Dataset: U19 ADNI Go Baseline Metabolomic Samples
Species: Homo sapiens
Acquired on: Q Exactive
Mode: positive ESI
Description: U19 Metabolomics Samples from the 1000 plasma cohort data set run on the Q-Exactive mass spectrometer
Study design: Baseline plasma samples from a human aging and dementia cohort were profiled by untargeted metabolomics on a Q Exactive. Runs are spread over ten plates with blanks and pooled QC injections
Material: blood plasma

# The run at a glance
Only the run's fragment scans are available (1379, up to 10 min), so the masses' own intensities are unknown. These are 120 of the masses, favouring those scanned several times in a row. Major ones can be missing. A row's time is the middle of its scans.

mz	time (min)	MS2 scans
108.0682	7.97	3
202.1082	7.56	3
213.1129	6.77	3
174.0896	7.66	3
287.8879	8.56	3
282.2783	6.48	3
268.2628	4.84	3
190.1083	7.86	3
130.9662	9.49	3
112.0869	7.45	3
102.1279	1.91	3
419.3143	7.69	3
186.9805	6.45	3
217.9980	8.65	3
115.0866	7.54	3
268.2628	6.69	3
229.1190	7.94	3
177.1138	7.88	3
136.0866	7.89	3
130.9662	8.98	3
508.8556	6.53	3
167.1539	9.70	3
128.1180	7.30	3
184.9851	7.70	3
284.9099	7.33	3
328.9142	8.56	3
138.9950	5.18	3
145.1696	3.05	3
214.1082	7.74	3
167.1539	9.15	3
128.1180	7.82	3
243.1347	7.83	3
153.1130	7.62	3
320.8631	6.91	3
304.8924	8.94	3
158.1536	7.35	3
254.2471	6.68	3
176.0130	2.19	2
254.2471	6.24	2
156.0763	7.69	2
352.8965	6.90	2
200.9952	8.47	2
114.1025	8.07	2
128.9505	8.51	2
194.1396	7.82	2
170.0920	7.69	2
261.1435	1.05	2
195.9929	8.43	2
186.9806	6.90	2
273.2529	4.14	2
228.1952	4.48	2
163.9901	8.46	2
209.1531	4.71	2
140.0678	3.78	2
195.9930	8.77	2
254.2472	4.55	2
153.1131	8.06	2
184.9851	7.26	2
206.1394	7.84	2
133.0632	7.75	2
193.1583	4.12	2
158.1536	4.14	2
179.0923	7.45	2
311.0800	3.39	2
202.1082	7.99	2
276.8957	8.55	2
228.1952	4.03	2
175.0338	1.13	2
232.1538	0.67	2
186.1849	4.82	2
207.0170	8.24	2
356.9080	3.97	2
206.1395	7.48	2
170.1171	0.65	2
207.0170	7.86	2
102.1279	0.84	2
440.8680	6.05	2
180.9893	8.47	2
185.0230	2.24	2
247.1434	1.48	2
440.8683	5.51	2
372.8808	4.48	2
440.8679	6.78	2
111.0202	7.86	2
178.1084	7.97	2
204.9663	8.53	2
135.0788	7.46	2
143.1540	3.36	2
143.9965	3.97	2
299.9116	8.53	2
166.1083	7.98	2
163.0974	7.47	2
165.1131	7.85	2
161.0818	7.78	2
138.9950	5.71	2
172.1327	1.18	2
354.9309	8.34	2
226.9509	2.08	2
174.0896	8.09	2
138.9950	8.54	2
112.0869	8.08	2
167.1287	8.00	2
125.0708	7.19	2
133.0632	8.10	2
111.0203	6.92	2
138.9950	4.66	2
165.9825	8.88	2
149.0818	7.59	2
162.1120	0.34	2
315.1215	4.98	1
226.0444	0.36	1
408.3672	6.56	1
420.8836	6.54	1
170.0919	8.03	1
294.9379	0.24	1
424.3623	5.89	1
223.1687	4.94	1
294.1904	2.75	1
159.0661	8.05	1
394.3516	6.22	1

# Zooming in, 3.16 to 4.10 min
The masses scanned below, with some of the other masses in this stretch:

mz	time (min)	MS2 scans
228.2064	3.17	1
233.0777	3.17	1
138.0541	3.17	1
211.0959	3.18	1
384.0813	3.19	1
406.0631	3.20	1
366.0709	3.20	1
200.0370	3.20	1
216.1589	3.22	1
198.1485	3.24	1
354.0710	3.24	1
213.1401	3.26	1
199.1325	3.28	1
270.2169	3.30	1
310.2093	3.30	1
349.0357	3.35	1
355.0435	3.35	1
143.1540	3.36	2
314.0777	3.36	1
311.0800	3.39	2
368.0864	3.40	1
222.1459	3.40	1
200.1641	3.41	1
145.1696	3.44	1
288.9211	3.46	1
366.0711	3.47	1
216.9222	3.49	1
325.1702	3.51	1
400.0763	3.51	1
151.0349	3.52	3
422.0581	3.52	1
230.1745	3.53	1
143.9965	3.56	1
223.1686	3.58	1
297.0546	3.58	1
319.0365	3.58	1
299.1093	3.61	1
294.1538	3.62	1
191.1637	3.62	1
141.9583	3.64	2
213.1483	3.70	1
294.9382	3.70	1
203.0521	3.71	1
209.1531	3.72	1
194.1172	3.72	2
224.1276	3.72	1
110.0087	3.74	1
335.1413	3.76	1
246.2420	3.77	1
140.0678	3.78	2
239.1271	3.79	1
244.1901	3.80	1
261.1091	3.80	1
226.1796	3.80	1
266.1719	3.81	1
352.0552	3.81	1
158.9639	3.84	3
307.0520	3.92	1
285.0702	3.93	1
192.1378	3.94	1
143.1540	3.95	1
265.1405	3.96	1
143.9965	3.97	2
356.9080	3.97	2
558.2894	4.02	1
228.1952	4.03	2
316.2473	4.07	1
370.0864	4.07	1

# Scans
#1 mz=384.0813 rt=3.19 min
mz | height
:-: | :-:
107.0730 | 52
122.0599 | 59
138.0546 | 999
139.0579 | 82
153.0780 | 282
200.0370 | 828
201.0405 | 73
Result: [M+H]+, C16H15F2N3O4S, COc1ccnc(C[S+]([O-])c2nc3cc(OC(F)F)ccc3[nH]2)c1OC, Pantoprazole [level 2]. Class: Organoheterocyclic compounds / Benzimidazoles.
Peak assignments: 122.0599 C7H8NO+; 138.0546 C7H8NO2+ (*c1nccc(OC)c1OC); 153.0780 C8H11NO2+•; 200.0370 C8H10NO3S+ (*[S+]([O-])Cc1nccc(OC)c1OC)

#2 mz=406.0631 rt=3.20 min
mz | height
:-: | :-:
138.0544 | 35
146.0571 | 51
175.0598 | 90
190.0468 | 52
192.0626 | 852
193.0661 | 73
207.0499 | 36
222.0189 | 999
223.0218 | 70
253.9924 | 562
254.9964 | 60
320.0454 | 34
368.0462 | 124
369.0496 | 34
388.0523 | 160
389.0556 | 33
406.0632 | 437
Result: Appears at about the same time as scan 1, and the two masses fit one molecule, C16H15F2N3O4S, as [M+H]+ there and [M+Na]+ here. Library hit: Pantoprazole; C16H15F2N3O4S; [M+Na]+; COc1ccnc(C[S+]([O-])c2nc3cc(OC(F)F)ccc3[nH]2)c1OC. A positional isomer or stereoisomer could give the same spectrum. (Organoheterocyclic compounds > Benzimidazoles).
Peak assignments: 138.0544 C7H8NO2+ (*c1nccc(OC)c1OC); 146.0571 C7H9NNaO+; 388.0523 C16H13F2N3NaO3S+; 406.0632 C16H15F2N3NaO4S+ (precursor)

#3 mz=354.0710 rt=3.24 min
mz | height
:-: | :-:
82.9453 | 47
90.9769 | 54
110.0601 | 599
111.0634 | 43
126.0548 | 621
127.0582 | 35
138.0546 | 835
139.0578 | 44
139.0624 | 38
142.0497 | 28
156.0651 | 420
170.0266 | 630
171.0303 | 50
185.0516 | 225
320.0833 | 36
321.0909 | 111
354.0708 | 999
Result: Tentative: 4'-O-Demethyl pantoprazole sulfide (C15H13F2N3O3S, [M+H]+), COc1c(CSc2nc3ccc(OC(F)F)cc3[nH]2)[nH]ccc1=O, or a close isomer.
Peak assignments: 126.0548 C6H8NO2+; 138.0546 C7H8NO2+; 170.0266 C7H8NO2S+; 320.0833 C15H12F2N3O3+; 321.0909 C15H13F2N3O3+•; 354.0708 C15H14F2N3O3S+ (precursor)

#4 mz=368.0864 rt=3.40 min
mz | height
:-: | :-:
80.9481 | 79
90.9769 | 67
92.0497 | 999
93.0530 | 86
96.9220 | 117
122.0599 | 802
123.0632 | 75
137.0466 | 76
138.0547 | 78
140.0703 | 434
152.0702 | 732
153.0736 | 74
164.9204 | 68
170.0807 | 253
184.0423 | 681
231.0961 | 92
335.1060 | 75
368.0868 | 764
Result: Tentative: Pantoprazole sulfide (C16H15F2N3O3S, [M+H]+), COc1ccnc(CSc2nc3cc(OC(F)F)ccc3[nH]2)c1OC, or a close isomer.
Peak assignments: 122.0599 C7H8NO+; 138.0547 C7H8NO2+; 152.0702 C8H10NO2+; 184.0423 C8H10NO2S+; 368.0868 C16H16F2N3O3S+ (precursor)

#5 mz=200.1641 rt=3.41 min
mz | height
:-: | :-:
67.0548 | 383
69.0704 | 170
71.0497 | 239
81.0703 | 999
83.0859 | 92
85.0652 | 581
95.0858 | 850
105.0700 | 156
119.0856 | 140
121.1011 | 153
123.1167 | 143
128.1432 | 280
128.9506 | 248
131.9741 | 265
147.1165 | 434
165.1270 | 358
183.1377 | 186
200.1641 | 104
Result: Ion formula C11H22NO2+; adduct and structure open.
Peak assignments: 67.0548 C5H7+; 69.0704 C5H9+; 71.0497 C4H7O+; 81.0703 C6H9+; 83.0859 C6H11+; 85.0652 C5H9O+; 95.0858 C7H11+; 105.0700 C8H9+; 119.0856 C9H11+; 121.1011 C9H13+; 123.1167 C9H15+; 147.1165 C11H15+; 165.1270 C11H17O+; 183.1377 C11H19O2+; 200.1641 C11H22NO2+ (precursor)

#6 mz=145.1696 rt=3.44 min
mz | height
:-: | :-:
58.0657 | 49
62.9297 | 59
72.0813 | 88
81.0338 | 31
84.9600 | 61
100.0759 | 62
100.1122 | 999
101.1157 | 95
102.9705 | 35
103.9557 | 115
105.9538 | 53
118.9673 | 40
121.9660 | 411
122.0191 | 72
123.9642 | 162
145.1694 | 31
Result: Ion C8H21N2+, likely [M+H]+ of C8H20N2; structure open. Likely class: Organonitrogen compounds.
Chance of each structure for C8H20N2 [M+H]+: 0.28 N,N'-diethylbutane-1,4-diamine, CCNCCCCNCC; 0.72 other
Peak assignments: 58.0657 C3H8N+; 72.0813 C4H10N+; 100.1122 C6H14N+; 145.1694 C8H21N2+ (precursor)

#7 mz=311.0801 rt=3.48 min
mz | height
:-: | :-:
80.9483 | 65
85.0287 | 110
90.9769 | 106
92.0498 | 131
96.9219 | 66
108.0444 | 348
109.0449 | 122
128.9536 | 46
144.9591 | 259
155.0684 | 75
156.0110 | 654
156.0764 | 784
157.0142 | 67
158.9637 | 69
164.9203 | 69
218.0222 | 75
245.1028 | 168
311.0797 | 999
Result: Level 3: C12H14N4O4S | [M+H]+ | Sulfadimethoxine or isomer | COc1cc(NS(=O)(=O)c2ccc(N)cc2)nc(OC)n1 The isomer Sulfadoxine (COc1ncnc(NS(=O)(=O)c2ccc(N)cc2)c1OC) fits about as well. (Benzenoids / Benzene and substituted derivatives).
Peak assignments: 92.0498 C6H6N+; 108.0444 C6H6NO+; 156.0110 C6H6NO2S+; 156.0764 C6H10N3O2+; 218.0222 C6H8N3O4S+; 245.1028 C12H13N4O2+; 311.0797 C12H15N4O4S+ (precursor)

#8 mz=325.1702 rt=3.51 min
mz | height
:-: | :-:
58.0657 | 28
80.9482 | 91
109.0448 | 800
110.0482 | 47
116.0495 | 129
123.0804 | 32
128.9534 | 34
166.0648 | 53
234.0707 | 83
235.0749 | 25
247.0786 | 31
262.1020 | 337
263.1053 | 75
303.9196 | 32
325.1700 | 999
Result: Formula C20H21FN2O, ion [M+H]+. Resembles Citalopram (CN(C)CCCC1(c2ccc(F)cc2)OCc2cc(C#N)ccc21) but not peak for peak; possibly an isomer. Belongs to Benzene and substituted derivatives.
Peak assignments: 109.0448 C7H6F+; 166.0648 C12H8N+; 262.1020 C18H13FN+; 325.1700 C20H22FN2O+ (precursor)

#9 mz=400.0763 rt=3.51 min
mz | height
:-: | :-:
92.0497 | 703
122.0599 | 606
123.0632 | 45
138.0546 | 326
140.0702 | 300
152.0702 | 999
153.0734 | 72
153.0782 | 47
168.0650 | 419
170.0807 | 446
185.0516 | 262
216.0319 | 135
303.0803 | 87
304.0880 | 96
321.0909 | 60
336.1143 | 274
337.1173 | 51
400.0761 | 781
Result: [M+H]+ of C16H15F2N3O5S, probably COc1ccnc(CS(=O)(=O)c2nc3ccc(OC(F)F)cc3[nH]2)c1OC. Likely class: Benzimidazoles.
Chance of each structure for C16H15F2N3O5S [M+H]+: 0.81 COc1ccnc(CS(=O)(=O)c2nc3ccc(OC(F)F)cc3[nH]2)c1OC; 0.19 other
Peak assignments: 122.0599 C7H8NO+; 138.0546 C7H8NO2+ (*c1nccc(OC)c1OC); 140.0702 C7H10NO2+ (*c1nccc(OC)c1OC); 152.0702 C8H10NO2+ (*Cc1nccc(OC)c1OC); 216.0319 C8H10NO4S+ (*S(=O)(=O)Cc1nccc(OC)c1OC); 304.0880 C15H12F2N3O2+; 336.1143 C16H16F2N3O3+; 400.0761 C16H16F2N3O5S+ (precursor)

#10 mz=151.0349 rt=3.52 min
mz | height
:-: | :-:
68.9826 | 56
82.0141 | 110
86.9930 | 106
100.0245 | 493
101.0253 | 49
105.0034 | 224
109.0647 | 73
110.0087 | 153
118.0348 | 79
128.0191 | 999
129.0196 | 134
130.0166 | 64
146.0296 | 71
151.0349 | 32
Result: Probably not a sample metabolite as such: magnesium adduct ion, MgC5H7N2O2+.

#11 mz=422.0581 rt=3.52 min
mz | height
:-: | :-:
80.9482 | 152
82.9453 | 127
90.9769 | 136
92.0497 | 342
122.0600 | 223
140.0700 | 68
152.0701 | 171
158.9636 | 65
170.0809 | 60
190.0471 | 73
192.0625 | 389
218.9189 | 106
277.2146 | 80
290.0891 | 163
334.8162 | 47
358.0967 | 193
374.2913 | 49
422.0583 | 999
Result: Elutes with scan 9, and the two masses fit one molecule, C16H15F2N3O5S, as [M+H]+ there and [M+Na]+ here. The ion is then C16H15F2N3NaO5S+.
Peak assignments: 140.0700 C7H10NO2+; 152.0701 C8H10NO2+; 158.9636 C2HFN2NaO2S+; 290.0891 C15H13N3NaO2+; 358.0967 C16H15F2N3NaO3+; 422.0583 C16H15F2N3NaO5S+ (precursor)

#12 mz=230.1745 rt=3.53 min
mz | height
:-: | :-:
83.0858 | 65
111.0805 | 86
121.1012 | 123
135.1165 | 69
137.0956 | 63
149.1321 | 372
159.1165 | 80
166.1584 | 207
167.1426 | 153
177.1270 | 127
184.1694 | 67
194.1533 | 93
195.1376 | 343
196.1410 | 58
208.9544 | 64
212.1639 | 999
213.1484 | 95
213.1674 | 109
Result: Ion C12H24NO3+, likely [M+H]+ of C12H23NO3; structure open. Likely class: Fatty Acyls.
Chance of each structure for C12H23NO3 [M+H]+: 0.21 12-amino-12-oxododecanoic acid, NC(=O)CCCCCCCCCCC(=O)O (in silico); 0.79 other
Peak assignments: 83.0858 C6H11+; 111.0805 C7H11O+; 121.1012 C9H13+; 135.1165 C10H15+; 137.0956 C9H13O+; 149.1321 C11H17+; 159.1165 C12H15+; 166.1584 C11H20N+; 167.1426 C11H19O+; 177.1270 C12H17O+; 184.1694 C11H22NO+; 194.1533 C12H20NO+; 195.1376 C12H19O2+; 212.1639 C12H22NO2+; 213.1484 C12H21O3+

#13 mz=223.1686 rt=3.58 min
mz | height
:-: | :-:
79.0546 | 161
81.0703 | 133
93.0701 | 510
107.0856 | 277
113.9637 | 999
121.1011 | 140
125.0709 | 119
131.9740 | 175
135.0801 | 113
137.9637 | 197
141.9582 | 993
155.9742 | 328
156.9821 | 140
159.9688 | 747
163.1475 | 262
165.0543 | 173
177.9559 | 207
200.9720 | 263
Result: Ion C14H23O2+, likely [M+H]+ of C14H22O2; structure open. Much of the strong signal is not assigned to this ion.

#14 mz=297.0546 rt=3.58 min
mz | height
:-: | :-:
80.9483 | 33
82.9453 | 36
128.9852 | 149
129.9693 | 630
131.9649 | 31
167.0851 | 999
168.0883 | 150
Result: Best formula C14H14Cl2N2O as [M+H]+; not identified further.
Peak assignments: 128.9852 C4H2ClN2O+; 167.0851 C13H11+

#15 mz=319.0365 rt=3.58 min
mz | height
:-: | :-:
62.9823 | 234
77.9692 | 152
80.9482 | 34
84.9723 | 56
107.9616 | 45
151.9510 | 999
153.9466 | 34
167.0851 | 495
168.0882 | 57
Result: Comes out with scan 14, and together they fit one molecule, C14H14Cl2N2O, as [M+H]+ there and [M+Na]+ here. From this scan alone: Reads as inorganic or metal-containing ion.

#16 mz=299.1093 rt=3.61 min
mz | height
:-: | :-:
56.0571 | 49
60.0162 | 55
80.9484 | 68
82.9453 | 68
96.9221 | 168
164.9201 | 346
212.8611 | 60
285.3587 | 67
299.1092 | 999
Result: Ion formula C12H20NaO7+; adduct and structure open. Another ion of the same compound would help confirm this.

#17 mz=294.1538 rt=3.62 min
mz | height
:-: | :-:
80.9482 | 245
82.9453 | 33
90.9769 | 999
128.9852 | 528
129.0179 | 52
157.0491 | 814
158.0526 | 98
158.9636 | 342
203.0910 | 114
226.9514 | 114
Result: Ion formula C12H24NO7+; adduct and structure open. Much of the strong signal is not assigned to this ion.

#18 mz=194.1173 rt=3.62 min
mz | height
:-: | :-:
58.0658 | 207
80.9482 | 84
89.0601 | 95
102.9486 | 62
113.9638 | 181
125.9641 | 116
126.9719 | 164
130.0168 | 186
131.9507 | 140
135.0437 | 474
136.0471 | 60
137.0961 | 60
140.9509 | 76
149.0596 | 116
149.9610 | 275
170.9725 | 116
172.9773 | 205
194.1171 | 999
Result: Ion formula C11H16NO2+; adduct and structure open. A better scan would help confirm this.

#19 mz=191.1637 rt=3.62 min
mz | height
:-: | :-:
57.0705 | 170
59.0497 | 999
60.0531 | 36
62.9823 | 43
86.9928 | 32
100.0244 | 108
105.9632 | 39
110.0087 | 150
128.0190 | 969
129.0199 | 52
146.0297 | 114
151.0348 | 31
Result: Ion C10H23O3+, likely [M+H]+ of C10H22O3; structure open. Much of the strong signal is not assigned to this ion.

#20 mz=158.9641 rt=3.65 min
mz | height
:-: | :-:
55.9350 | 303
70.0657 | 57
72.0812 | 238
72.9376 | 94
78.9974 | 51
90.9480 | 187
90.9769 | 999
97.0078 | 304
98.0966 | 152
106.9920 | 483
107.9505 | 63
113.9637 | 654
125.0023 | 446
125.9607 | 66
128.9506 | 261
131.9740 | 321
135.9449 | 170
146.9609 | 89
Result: Reads as salt cluster ion. A better scan would help confirm this.

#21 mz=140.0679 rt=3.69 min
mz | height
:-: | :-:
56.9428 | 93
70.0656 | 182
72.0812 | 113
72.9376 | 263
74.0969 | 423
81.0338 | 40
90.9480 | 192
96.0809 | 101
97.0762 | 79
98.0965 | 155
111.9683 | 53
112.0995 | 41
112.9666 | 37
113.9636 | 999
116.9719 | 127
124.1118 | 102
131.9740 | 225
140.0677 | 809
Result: Not annotated.

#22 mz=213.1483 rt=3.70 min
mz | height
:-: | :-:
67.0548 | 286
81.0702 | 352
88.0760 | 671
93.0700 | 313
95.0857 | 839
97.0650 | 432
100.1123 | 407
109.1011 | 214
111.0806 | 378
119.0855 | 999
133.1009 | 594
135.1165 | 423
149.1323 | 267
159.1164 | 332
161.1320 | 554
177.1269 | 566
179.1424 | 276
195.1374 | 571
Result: Ion formula C12H21O3+; adduct and structure open. A better scan would help confirm this.
Peak assignments: 67.0548 C5H7+; 81.0702 C6H9+; 93.0700 C7H9+; 95.0857 C7H11+; 97.0650 C6H9O+; 109.1011 C8H13+; 111.0806 C7H11O+; 119.0855 C9H11+; 133.1009 C10H13+; 135.1165 C10H15+; 149.1323 C11H17+; 159.1164 C12H15+; 177.1269 C12H17O+; 195.1374 C12H19O2+

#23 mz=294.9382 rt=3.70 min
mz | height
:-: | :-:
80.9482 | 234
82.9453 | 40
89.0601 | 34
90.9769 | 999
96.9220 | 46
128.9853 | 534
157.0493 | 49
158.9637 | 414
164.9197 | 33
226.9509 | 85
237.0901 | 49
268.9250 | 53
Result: Reads as salt cluster ion.

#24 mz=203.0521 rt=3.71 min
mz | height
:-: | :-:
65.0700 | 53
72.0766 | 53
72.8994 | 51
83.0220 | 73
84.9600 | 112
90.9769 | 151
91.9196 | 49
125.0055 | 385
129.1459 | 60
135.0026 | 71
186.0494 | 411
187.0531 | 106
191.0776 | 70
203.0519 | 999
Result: [M+H]+ of C12H10OS, probably Diphenylsulfoxide, [O-][S+](c1ccccc1)c1ccccc1.

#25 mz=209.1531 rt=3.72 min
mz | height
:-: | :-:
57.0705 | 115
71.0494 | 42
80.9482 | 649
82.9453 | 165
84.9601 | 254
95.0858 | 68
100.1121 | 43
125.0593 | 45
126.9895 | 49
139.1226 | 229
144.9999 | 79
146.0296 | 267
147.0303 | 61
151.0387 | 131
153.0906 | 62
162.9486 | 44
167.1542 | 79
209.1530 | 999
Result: Ion formula C13H21O2+; adduct and structure open. A better scan would help confirm this. Much of the strong signal is not assigned to this ion.

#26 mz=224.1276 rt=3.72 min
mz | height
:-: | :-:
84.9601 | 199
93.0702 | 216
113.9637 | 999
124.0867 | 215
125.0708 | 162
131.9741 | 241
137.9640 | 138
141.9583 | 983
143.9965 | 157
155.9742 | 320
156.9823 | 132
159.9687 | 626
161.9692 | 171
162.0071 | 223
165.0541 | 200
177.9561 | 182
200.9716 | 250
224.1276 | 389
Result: Best ion formula, uncertain: C12H18NO3+. The call may need more than this one scan. Much of the strong signal is not assigned to this ion.

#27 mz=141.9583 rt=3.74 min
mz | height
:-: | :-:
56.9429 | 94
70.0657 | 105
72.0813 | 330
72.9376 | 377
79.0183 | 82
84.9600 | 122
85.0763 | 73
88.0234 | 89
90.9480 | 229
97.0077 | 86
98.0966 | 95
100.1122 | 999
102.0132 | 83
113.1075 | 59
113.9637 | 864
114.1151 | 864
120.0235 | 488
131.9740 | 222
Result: Reads as inorganic or metal-containing ion.

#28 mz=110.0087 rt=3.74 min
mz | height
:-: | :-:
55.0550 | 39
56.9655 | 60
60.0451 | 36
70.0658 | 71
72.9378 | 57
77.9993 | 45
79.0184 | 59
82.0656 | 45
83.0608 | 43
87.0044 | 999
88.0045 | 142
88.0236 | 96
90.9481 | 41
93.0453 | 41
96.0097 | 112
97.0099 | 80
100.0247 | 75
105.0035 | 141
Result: Probably not a sample metabolite as such: magnesium adduct ion, MgC3H4NO2+.

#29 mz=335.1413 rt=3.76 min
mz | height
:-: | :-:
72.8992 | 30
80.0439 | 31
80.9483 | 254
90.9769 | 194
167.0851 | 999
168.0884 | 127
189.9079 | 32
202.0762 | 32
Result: Formula candidates: C17H23N2O3S+, score 0.11.

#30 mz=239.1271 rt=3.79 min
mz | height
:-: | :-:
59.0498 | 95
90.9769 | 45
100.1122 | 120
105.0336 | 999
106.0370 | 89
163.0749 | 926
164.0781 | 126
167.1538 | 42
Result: Ion C13H19O4+, likely [M+H]+ of C13H18O4; structure open. Likely class: Benzene and substituted derivatives.
Chance of each structure for C13H18O4 [M+H]+: 0.05 1-(1-hydroxypropan-2-yloxy)propan-2-yl benzoate, CC(CO)OCC(C)OC(=O)c1ccccc1; 0.04 3-(3-hydroxypropoxy)propyl benzoate, O=C(OCCCOCCCO)c1ccccc1; 0.03 1-(2-hydroxypropoxy)propan-2-yl benzoate, CC(O)COCC(C)OC(=O)c1ccccc1; 0.88 other
Peak assignments: 59.0498 C3H7O+; 105.0336 C7H5O+; 163.0749 C10H11O2+

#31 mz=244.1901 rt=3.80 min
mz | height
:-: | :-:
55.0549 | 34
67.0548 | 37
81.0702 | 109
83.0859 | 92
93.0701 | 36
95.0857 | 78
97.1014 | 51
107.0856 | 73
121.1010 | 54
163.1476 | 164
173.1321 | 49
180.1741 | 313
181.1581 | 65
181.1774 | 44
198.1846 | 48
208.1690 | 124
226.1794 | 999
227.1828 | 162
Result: Ion C13H26NO3+, likely [M+H]+ of C13H25NO3; structure open. Likely class: Fatty Acyls.
Chance of each structure for C13H25NO3 [M+H]+: 0.21 13-amino-13-oxotridecanoic acid, NC(=O)CCCCCCCCCCCC(=O)O (in silico); 0.79 other
Peak assignments: 81.0702 C6H9+; 83.0859 C6H11+; 95.0857 C7H11+; 97.1014 C7H13+; 107.0856 C8H11+; 121.1010 C9H13+; 163.1476 C12H19+; 173.1321 C13H17+; 180.1741 C12H22N+; 181.1581 C12H21O+; 198.1846 C12H24NO+; 208.1690 C13H22NO+; 226.1794 C13H24NO2+

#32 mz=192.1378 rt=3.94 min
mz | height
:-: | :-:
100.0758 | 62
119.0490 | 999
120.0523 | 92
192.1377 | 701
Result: Ion formula C12H18NO+; adduct and structure open. Likely class: Benzene and substituted derivatives.
Peak assignments: 100.0758 C5H10NO+; 119.0490 C8H7O+; 192.1377 C12H18NO+ (precursor)

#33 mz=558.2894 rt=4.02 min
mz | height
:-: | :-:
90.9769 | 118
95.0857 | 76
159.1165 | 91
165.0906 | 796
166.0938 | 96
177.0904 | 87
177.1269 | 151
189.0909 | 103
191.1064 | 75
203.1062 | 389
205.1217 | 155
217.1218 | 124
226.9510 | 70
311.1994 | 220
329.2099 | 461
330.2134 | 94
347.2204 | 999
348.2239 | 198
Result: Ion C27H44NO11+, likely [M+NH4]+ of C27H40O11; structure open.
Peak assignments: 95.0857 C7H11+; 159.1165 C12H15+; 165.0906 C10H13O2+; 177.0904 C11H13O2+; 177.1269 C12H17O+; 189.0909 C12H13O2+; 191.1064 C12H15O2+; 203.1062 C13H15O2+; 205.1217 C13H17O2+; 217.1218 C14H17O2+; 329.2099 C21H29O3+; 347.2204 C21H31O4+

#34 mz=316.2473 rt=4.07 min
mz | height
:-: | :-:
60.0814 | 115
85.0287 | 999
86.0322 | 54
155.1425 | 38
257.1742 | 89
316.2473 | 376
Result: [M+H]+ of CAR 10:0, C17H33NO4; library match, given at the level the spectrum supports. Compound class: acylcarnitine.
Peak assignments: 60.0814 C3H10N+; 85.0287 C4H5O2+; 155.1425 C10H19O+; 257.1742 C14H25O4+; 316.2473 C17H34NO4+ (precursor)

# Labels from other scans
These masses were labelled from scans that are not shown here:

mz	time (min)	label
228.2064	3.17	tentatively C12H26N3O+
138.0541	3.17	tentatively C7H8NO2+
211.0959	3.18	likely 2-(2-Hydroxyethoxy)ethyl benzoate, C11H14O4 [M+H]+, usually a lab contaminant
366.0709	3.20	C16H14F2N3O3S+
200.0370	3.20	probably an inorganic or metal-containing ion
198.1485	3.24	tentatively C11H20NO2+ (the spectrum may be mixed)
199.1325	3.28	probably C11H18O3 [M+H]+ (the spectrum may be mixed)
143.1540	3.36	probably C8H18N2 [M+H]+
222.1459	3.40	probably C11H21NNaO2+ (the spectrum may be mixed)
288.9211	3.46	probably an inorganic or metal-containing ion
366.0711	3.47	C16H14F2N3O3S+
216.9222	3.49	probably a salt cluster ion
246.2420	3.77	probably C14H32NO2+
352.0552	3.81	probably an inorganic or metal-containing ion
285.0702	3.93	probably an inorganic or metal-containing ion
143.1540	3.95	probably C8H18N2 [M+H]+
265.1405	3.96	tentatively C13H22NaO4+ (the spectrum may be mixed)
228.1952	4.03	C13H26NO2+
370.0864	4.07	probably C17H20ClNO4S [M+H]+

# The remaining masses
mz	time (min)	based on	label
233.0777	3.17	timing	probably [M+Na]+ of the molecule that gives 211.0959 (likely 2-(2-Hydroxyethoxy)ethyl benzoate), usually a lab contaminant
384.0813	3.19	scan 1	putatively Pantoprazole, C16H15F2N3O4S [M+H]+
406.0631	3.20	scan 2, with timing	probably [M+Na]+ of the molecule that gives 384.0813 (putatively Pantoprazole)
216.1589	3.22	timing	probably [M+NH4]+ of the molecule that gives 199.1325 (C11H18O3)
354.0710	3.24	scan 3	tentatively 4'-O-Demethyl pantoprazole sulfide or an isomer, C15H13F2N3O3S [M+H]+
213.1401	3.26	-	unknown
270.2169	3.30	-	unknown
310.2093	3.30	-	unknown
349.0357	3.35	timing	probably [M+K]+ of the molecule that gives 311.0800 (tentatively Sulfadimethoxine or an isomer), often an added standard
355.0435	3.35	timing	probably [M+2Na-H]+ of the molecule that gives 311.0800 (tentatively Sulfadimethoxine or an isomer), often an added standard
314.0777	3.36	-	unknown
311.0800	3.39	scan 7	tentatively Sulfadimethoxine or an isomer, C12H14N4O4S [M+H]+, often an added standard
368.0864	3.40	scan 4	tentatively Pantoprazole sulfide or an isomer, C16H15F2N3O3S [M+H]+
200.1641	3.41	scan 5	C11H22NO2+
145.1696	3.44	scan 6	probably C8H20N2 [M+H]+
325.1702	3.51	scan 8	tentatively Citalopram or an isomer, C20H21FN2O [M+H]+
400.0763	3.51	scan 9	likely COc1ccnc(CS(=O)(=O)c2nc3ccc(OC(F)F)cc3[nH]2)c1OC, C16H15F2N3O5S [M+H]+
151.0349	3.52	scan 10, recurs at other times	probably a magnesium adduct ion (perhaps background, or a peak's tail)
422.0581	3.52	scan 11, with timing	probably [M+Na]+ of the molecule that gives 400.0763 (C16H15F2N3O5S)
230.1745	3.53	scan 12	probably C12H23NO3 [M+H]+
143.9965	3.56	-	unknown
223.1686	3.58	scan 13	probably C14H22O2 [M+H]+ (the spectrum may be mixed)
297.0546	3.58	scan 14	probably C14H14Cl2N2O [M+H]+
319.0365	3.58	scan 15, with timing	probably [M+Na]+ of the molecule that gives 297.0546 (C14H14Cl2N2O)
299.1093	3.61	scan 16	probably C12H20NaO7+
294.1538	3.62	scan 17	probably C12H24NO7+ (the spectrum may be mixed)
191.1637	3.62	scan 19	probably C10H22O3 [M+H]+ (the spectrum may be mixed)
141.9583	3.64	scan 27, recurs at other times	probably an inorganic or metal-containing ion (perhaps background, or a peak's tail)
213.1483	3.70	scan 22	probably C12H21O3+
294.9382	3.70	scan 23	probably a salt cluster ion
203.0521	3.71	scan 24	likely Diphenylsulfoxide, C12H10OS [M+H]+, usually a lab contaminant
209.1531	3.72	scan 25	probably C13H21O2+ (the spectrum may be mixed)
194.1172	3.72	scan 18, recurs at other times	probably C11H16NO2+ (perhaps background, or a peak's tail)
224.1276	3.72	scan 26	tentatively C12H18NO3+ (the spectrum may be mixed)
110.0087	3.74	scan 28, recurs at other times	probably a magnesium adduct ion (perhaps background, or a peak's tail)
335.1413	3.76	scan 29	unknown
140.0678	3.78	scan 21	unknown
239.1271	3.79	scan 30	probably C13H18O4 [M+H]+
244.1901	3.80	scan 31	probably C13H25NO3 [M+H]+
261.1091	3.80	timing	probably [M+Na]+ of the molecule that gives 239.1271 (C13H18O4)
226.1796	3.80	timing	probably [M+H-H2O]+ of the molecule that gives 244.1901 (C13H25NO3)
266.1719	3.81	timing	probably [M+Na]+ of the molecule that gives 244.1901 (C13H25NO3)
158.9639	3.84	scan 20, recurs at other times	probably a salt cluster ion (perhaps background, or a peak's tail)
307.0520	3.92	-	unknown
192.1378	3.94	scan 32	C12H18NO+
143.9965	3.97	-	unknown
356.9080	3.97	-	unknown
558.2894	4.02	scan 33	probably C27H40O11 [M+NH4]+
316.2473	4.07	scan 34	putatively CAR 10:0, C17H33NO4 [M+H]+

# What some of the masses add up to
- At 3.18 min, 2 masses probably come from one molecule, likely 2-(2-Hydroxyethoxy)ethyl benzoate (C11H14O4), usually a lab contaminant: 211.0959 [M+H]+ and 233.0777 [M+Na]+.
- At 3.19 min, 2 masses probably come from one molecule, putatively Pantoprazole (C16H15F2N3O4S): 384.0813 [M+H]+ and 406.0631 [M+Na]+.
- At 3.28 min, 2 masses probably come from one molecule, C11H18O3: 199.1325 [M+H]+ and 216.1589 [M+NH4]+.
- At 3.39 min, 3 masses probably come from one molecule, tentatively Sulfadimethoxine or an isomer (C12H14N4O4S), often an added standard: 311.0800 [M+H]+, 349.0357 [M+K]+ and 355.0435 [M+2Na-H]+.
- At 3.51 min, 2 masses probably come from one molecule, likely COc1ccnc(CS(=O)(=O)c2nc3ccc(OC(F)F)cc3[nH]2)c1OC (C16H15F2N3O5S): 400.0763 [M+H]+ and 422.0581 [M+Na]+.
- At 3.58 min, 2 masses probably come from one molecule, C14H14Cl2N2O: 297.0546 [M+H]+ and 319.0365 [M+Na]+.
- At 3.79 min, 2 masses probably come from one molecule, C13H18O4: 239.1271 [M+H]+ and 261.1091 [M+Na]+.
- At 3.80 min, 3 masses probably come from one molecule, C13H25NO3: 244.1901 [M+H]+, 266.1719 [M+Na]+ and 226.1796 [M+H-H2O]+.